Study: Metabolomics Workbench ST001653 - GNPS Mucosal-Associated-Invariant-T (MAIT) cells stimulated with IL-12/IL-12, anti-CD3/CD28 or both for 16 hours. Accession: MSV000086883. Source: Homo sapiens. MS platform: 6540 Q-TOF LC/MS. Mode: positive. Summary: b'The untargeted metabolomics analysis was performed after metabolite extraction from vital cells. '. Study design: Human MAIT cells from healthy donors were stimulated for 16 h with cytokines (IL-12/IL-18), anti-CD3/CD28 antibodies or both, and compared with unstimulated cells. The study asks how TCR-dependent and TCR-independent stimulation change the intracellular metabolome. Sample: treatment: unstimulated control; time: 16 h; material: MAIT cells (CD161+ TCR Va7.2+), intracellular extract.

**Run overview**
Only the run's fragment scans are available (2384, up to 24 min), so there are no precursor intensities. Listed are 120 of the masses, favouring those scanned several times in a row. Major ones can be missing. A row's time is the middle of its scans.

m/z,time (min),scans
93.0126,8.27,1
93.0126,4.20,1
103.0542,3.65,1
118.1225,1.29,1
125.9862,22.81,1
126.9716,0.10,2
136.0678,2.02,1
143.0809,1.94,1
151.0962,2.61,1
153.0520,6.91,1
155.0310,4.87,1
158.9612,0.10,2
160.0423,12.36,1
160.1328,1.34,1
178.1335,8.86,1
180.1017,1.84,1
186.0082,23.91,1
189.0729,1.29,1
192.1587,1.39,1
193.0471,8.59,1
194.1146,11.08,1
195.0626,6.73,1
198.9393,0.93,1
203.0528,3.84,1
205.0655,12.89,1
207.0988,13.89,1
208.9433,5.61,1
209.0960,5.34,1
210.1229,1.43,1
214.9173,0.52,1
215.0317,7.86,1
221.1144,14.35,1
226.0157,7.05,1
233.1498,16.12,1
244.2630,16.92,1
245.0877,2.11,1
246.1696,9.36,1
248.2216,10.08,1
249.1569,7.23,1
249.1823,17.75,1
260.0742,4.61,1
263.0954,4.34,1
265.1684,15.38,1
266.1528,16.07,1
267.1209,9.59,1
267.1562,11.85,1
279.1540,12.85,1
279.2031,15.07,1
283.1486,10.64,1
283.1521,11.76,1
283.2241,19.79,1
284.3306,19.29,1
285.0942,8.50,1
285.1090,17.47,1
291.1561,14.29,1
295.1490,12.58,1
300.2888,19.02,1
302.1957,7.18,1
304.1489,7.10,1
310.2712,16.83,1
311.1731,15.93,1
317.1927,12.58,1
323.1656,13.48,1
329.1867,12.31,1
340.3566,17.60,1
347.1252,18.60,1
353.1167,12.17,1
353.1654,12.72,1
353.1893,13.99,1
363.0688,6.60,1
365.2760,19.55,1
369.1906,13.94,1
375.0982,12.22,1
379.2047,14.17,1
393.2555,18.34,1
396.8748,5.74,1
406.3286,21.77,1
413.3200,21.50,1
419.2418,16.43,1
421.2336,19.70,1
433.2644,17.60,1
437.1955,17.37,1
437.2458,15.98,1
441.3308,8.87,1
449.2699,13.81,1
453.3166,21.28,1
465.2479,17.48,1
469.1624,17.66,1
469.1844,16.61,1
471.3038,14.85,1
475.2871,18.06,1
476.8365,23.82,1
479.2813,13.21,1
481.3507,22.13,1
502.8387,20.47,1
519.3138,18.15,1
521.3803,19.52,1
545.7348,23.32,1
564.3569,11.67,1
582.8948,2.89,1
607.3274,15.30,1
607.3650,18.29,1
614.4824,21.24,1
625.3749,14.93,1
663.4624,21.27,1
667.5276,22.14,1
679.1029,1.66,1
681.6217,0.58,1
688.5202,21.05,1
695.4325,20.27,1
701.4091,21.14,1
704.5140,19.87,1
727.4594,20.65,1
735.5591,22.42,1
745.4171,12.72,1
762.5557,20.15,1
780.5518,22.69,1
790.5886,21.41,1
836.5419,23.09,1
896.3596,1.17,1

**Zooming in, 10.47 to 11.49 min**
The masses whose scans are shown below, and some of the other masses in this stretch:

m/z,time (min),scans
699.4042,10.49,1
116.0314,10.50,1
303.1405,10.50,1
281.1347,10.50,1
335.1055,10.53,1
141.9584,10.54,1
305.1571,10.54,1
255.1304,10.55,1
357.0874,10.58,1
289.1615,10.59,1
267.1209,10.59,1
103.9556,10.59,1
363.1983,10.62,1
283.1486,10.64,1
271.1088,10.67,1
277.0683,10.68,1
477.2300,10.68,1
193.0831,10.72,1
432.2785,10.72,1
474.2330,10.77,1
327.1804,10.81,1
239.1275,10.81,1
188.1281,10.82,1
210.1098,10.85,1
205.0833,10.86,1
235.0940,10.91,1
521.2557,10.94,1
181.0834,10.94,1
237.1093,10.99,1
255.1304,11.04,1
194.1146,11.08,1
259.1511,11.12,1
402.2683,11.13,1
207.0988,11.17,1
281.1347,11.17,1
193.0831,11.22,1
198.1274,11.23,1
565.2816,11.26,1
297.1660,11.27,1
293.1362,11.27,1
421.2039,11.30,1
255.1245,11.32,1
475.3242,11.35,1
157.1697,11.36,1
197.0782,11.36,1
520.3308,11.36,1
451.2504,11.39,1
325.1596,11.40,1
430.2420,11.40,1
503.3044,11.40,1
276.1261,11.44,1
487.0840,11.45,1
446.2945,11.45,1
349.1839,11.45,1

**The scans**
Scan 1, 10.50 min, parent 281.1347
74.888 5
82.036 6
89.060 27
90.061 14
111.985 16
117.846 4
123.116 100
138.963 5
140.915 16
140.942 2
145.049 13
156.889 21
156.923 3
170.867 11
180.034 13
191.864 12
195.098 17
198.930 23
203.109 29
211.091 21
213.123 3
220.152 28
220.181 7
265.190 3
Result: Low-mass fragments fit 123.116 C9H15+, 89.060 C4H9O2+. Possible markers: 89.060 (polyethylene glycol unit). No confident formula. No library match.

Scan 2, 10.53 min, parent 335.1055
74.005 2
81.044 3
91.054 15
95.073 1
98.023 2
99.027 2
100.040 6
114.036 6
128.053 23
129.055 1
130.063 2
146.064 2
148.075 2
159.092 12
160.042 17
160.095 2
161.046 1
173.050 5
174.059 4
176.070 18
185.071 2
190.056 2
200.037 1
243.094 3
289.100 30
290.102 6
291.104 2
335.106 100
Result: C16H18N2O4S, [M+H]+: Penicillin G or an isomer (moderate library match). C(=O)(Cc1ccccc1)NC1C(=O)N2C1SC(C)(C)C2C(=O)O. Belongs to Carboxylic acids and derivatives.
Assigned peaks: 81.044 = C4H5N2+ | 91.054 = C7H7+ | 114.036 = C5H8NS+ | 128.053 = C6H10NS+ | 159.092 = C10H11N2+ | 160.042 = C6H10NO2S+ | 176.070 = C10H10NO2+ | 289.100 = C15H17N2O2S+ | 335.106 = precursor

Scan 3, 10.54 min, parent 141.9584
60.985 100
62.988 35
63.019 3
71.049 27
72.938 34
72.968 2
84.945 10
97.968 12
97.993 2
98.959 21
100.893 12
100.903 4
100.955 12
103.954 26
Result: Reads as inorganic or metal-containing ion. Estimated probability 0.65.

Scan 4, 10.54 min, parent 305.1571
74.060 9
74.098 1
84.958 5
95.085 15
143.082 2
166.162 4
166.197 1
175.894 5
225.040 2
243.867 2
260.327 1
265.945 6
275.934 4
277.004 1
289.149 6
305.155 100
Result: Low-mass fragments fit 95.085 C7H11+, 74.060 C3H8NO+. No confident formula. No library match.

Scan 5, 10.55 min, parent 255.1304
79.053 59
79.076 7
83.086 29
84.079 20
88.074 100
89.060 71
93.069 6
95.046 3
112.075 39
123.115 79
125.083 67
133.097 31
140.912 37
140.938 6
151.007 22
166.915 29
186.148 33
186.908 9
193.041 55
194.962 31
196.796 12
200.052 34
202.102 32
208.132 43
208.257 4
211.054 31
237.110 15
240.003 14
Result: Low-mass fragments fit 89.060 C4H9O2+, 83.086 C6H11+. Possible markers: 89.060 (polyethylene glycol unit). No confident formula. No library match.

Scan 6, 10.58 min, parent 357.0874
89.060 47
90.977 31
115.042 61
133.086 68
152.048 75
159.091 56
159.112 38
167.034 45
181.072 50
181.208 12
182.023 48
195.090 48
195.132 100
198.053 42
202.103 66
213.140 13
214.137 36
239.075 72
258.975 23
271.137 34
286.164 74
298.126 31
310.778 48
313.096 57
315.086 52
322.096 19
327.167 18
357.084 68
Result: Comes out with scan 2, and together they fit one molecule, C16H18N2O4S, as [M+H]+ there and [M+Na]+ here. From this scan alone: Precursor loses CO2 to 313.096. Low-mass fragments fit 159.091 C10H11N2+, 133.086 C6H13O3+, 89.060 C4H9O2+. Possible markers: 159.091 (tryptophan immonium), 133.086 (polyethylene glycol unit), 89.060 (polyethylene glycol unit). No confident formula. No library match.

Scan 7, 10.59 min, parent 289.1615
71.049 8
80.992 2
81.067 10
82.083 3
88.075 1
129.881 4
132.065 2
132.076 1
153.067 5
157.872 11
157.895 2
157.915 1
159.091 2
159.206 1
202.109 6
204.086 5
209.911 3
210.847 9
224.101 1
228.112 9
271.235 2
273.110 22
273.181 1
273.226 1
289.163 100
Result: Low-mass fragments fit 71.049 C4H7O+. No confident formula. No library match.

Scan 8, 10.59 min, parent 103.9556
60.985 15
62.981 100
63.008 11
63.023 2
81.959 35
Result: Reads as inorganic or metal-containing ion. Estimated probability 0.80.

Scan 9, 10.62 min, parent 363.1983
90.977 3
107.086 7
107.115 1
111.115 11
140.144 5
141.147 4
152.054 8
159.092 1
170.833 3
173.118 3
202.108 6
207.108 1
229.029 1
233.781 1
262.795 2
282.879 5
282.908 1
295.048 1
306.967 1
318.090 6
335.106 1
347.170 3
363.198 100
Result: Ion formula probably C15H32NaO8+. This ion alone may not settle the call.

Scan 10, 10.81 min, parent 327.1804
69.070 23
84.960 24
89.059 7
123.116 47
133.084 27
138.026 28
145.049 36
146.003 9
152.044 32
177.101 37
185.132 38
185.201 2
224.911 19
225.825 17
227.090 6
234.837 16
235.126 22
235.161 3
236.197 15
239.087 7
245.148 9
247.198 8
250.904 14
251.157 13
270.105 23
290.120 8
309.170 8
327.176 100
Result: Precursor loses H2O to 309.170. Low-mass fragments fit 152.044 C6H6N3O2+, 89.059 C4H9O2+, 69.070 C5H9+. No confident formula. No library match.

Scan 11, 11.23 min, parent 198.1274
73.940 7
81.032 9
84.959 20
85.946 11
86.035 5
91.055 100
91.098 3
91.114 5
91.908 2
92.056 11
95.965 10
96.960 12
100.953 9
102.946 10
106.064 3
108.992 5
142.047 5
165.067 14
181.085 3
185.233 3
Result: Ion formula C14H16N+; adduct and structure open. Estimated probability 0.91. Likely class: Benzene and substituted derivatives.
Assigned peaks: 91.055 = C7H7+

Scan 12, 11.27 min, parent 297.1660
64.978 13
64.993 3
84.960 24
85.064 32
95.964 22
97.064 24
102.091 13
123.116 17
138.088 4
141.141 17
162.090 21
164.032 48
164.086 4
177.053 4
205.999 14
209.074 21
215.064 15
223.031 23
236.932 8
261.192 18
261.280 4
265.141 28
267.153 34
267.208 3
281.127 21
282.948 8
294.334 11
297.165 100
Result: Precursor loses CH4O to 265.141. Low-mass fragments fit 123.116 C9H15+, 102.091 C5H12NO+. No confident formula. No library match.

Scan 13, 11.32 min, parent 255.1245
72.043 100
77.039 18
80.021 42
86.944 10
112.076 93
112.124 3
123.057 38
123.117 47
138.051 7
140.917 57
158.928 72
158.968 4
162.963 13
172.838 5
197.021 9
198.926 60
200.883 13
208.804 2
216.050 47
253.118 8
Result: Low-mass fragments fit 123.117 C9H15+, 77.039 C6H5+. No confident formula. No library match.

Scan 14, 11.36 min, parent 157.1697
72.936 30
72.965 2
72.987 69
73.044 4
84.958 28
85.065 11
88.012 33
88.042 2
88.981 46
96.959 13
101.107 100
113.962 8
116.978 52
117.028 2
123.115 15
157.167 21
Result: Ion formula probably C9H21N2+. Some main peaks are unassigned, so the spectrum may be mixed.

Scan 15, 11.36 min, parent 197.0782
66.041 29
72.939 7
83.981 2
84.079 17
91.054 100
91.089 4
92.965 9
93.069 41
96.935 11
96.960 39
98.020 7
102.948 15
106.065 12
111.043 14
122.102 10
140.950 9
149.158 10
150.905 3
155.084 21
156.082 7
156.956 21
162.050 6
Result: Low-mass fragments fit 106.065 C7H8N+. No confident formula. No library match.

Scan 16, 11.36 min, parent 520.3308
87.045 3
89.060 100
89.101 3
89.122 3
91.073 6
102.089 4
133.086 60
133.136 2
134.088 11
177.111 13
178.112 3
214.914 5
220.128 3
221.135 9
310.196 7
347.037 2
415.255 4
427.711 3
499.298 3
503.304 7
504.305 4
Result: C22H46O12, seen as [M+NH4]+; assigned to undecaethylene glycol, OCCOCCOCCOCCOCCOCCOCCOCCOCCOCCOCCO. Estimated probability 0.93. Likely class: Organooxygen compounds.
Ranked candidates for C22H46O12 [M+NH4]+: undecaethylene glycol, OCCOCCOCCOCCOCCOCCOCCOCCOCCOCCOCCO, p=0.93 | something else, p=0.07
Assigned peaks: 89.060 = C4H9O2+ (*CCOCCO) | 133.086 = C6H13O3+ (*CCOCCOCCO) | 177.111 = C8H17O4+ (*CCOCCOCCOCCO) | 503.304 = C22H47O12+

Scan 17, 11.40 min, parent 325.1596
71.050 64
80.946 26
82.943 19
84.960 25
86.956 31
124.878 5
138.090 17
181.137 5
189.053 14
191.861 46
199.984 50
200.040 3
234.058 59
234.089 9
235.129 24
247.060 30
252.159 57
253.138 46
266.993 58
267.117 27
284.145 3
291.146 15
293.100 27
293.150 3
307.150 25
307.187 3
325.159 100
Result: Precursor loses H2O to 307.150. Low-mass fragments fit 71.050 C4H7O+. No confident formula. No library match.

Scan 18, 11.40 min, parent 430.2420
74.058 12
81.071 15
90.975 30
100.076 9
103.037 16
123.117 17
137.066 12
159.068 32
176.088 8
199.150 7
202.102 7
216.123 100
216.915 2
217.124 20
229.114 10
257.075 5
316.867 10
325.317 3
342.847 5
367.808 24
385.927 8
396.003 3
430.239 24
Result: Tentatively COC(=O)CCC(=O)OCCN1C(C)(C)CC(OC(=O)CCC(=O)OC)CC1(C)C (C21H35NO8, [M+H]+). A better scan would help confirm this. Estimated probability 0.67.
Ranked candidates for C21H35NO8 [M+H]+: COC(=O)CCC(=O)OCCN1C(C)(C)CC(OC(=O)CCC(=O)OC)CC1(C)C, p=0.67 | something else, p=0.33
Assigned peaks: 100.076 = C5H10NO+ | 123.117 = C9H15+ | 159.068 = C10H9NO+• | 216.123 = C10H18NO4+ | 430.239 = precursor

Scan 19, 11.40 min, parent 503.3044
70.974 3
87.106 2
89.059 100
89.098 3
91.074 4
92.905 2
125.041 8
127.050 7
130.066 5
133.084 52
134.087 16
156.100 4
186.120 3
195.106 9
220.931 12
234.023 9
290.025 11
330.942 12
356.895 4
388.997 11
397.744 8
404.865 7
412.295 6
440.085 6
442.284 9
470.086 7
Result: Elutes with scan 16, and together they fit one molecule, C22H46O12, as [M+NH4]+ there and [M+H]+ here. Likely undecaethylene glycol, OCCOCCOCCOCCOCCOCCOCCOCCOCCOCCOCCO (C22H46O12, [M+H]+). Some main peaks are unassigned, so the spectrum may be mixed.

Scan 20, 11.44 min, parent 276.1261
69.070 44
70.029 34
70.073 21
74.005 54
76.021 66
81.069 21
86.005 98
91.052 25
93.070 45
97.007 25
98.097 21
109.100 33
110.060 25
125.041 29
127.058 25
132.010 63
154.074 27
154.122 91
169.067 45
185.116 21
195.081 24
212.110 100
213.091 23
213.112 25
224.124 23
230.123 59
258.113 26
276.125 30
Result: C12H22NO4S+; most likely C12H21NO4S as [M+H]+. No structure assigned. Estimated probability 0.72.
Ranked candidates for C12H21NO4S [M+H]+: 2-(7-carboxyheptyl)-1,3-thiazolidine-4-carboxylic acid, O=C(O)CCCCCCCC1NC(C(=O)O)CS1, p=0.20 | C=CCS(=O)(=O)NCC1(CC(=O)O)CCCCC1, p=0.04 | something else, p=0.76
Assigned peaks: 69.070 = C5H9+ | 70.029 = C3H4NO+ | 74.005 = C2H4NS+ | 76.021 = C2H6NS+ | 86.005 = C3H4NS+ | 93.070 = C7H9+ | 98.097 = C6H12N+ | 110.060 = C6H8NO+ | 127.058 = C7H11S+ | 154.122 = C9H16NO+ | 169.067 = C9H13OS+ | 212.110 = C11H18NOS+ | 276.125 = precursor

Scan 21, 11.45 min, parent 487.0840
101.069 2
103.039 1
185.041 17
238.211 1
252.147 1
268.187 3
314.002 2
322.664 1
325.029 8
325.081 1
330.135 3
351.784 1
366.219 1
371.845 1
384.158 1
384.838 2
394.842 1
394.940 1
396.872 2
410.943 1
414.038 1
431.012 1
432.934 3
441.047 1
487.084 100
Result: Tentatively Hyperoside, O=c1c(OC2OC(CO)C(O)C(O)C2O)c(-c2ccc(O)c(O)c2)oc2cc(O)cc(O)c12 or a related isomer (C21H20O12, [M+Na]+).

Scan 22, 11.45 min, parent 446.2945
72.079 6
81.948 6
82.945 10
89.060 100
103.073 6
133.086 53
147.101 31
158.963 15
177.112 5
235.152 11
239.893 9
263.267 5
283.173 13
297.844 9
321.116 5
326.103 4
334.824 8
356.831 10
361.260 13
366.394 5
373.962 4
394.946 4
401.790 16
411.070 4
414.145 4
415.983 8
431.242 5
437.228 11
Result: Ion formula probably C19H44NO10+. Estimated probability 0.57.
Ranked candidates for C19H40O10 [M+NH4]+: nonaethylene glycol monomethyl ether, COCCOCCOCCOCCOCCOCCOCCOCCOCCO, p=0.38 | something else, p=0.62
Assigned peaks: 89.060 = C4H9O2+ | 133.086 = C6H13O3+ | 147.101 = C7H15O3+ | 177.112 = C8H17O4+

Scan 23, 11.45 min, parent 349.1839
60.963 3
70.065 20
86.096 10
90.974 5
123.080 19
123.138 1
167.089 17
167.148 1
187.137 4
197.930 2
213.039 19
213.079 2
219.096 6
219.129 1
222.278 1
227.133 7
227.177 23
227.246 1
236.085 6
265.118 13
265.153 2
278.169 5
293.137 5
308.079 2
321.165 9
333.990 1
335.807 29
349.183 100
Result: Low-mass fragments fit 123.080 C8H11O+, 86.096 C5H12N+, 70.065 C4H8N+. Possible markers: 86.096 (leucine or isoleucine immonium), 70.065 (proline immonium). No confident formula. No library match.

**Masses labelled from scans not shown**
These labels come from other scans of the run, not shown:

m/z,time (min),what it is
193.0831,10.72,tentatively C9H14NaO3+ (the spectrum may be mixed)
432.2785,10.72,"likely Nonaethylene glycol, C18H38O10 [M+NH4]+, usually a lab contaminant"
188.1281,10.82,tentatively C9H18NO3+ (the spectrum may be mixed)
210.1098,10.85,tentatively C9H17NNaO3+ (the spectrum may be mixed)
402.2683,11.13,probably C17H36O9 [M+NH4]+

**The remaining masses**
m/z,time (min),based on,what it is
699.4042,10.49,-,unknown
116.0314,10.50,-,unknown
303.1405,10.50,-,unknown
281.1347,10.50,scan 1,unknown
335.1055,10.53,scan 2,"tentatively Penicillin G or an isomer, C16H18N2O4S [M+H]+"
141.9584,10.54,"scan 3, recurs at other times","probably an inorganic or metal-containing ion (perhaps background, or a peak's tail)"
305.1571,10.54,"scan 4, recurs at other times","unknown (perhaps background, or a peak's tail)"
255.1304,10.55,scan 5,unknown
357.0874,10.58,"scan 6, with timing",probably [M+Na]+ of the molecule that gives 335.1055 (tentatively Penicillin G or an isomer)
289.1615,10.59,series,"likely a PEG-type polymer or detergent, one of a series with steps of C2H4O"
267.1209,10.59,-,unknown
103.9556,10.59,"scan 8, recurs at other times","probably an inorganic or metal-containing ion (perhaps background, or a peak's tail)"
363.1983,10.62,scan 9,tentatively C15H32NaO8+
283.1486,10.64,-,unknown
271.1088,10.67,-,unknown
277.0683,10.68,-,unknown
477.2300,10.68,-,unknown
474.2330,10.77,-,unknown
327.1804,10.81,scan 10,unknown
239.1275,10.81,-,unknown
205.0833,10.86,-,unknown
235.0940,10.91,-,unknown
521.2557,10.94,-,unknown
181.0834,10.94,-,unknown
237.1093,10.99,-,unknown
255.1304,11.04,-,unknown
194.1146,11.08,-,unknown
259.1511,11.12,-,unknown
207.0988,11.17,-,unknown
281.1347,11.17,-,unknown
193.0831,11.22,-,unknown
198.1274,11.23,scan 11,C14H16N+
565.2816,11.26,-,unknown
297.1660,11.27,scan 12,unknown
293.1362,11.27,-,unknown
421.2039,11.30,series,"likely a PEG-type polymer or detergent, one of a series with steps of C2H4O"
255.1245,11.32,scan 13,unknown
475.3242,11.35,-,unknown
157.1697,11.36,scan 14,tentatively C9H21N2+ (the spectrum may be mixed)
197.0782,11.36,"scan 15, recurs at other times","unknown (perhaps background, or a peak's tail)"
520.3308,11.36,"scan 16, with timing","probably [M+NH4]+ of the molecule that gives 503.3044 (likely undecaethylene glycol), usually a lab contaminant"
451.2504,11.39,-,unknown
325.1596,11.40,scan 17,unknown
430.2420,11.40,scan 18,"tentatively COC(=O)CCC(=O)OCCN1C(C)(C)CC(OC(=O)CCC(=O)OC)CC1(C)C, C21H35NO8 [M+H]+, usually a lab contaminant"
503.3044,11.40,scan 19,"likely undecaethylene glycol, C22H46O12 [M+H]+ (the spectrum may be mixed), usually a lab contaminant"
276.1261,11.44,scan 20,probably C12H21NO4S [M+H]+
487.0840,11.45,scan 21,"tentatively Hyperoside or an isomer, C21H20O12 [M+Na]+"
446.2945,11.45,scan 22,tentatively C19H44NO10+
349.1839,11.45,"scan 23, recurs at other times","unknown (perhaps background, or a peak's tail)"

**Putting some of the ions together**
- At 10.53 min, 2 masses probably come from one molecule, tentatively Penicillin G or an isomer (C16H18N2O4S): 335.1055 [M+H]+ and 357.0874 [M+Na]+.
- At 11.40 min, 2 masses probably come from one molecule, likely undecaethylene glycol (C22H46O12), usually a lab contaminant: 503.3044 [M+H]+ and 520.3308 [M+NH4]+.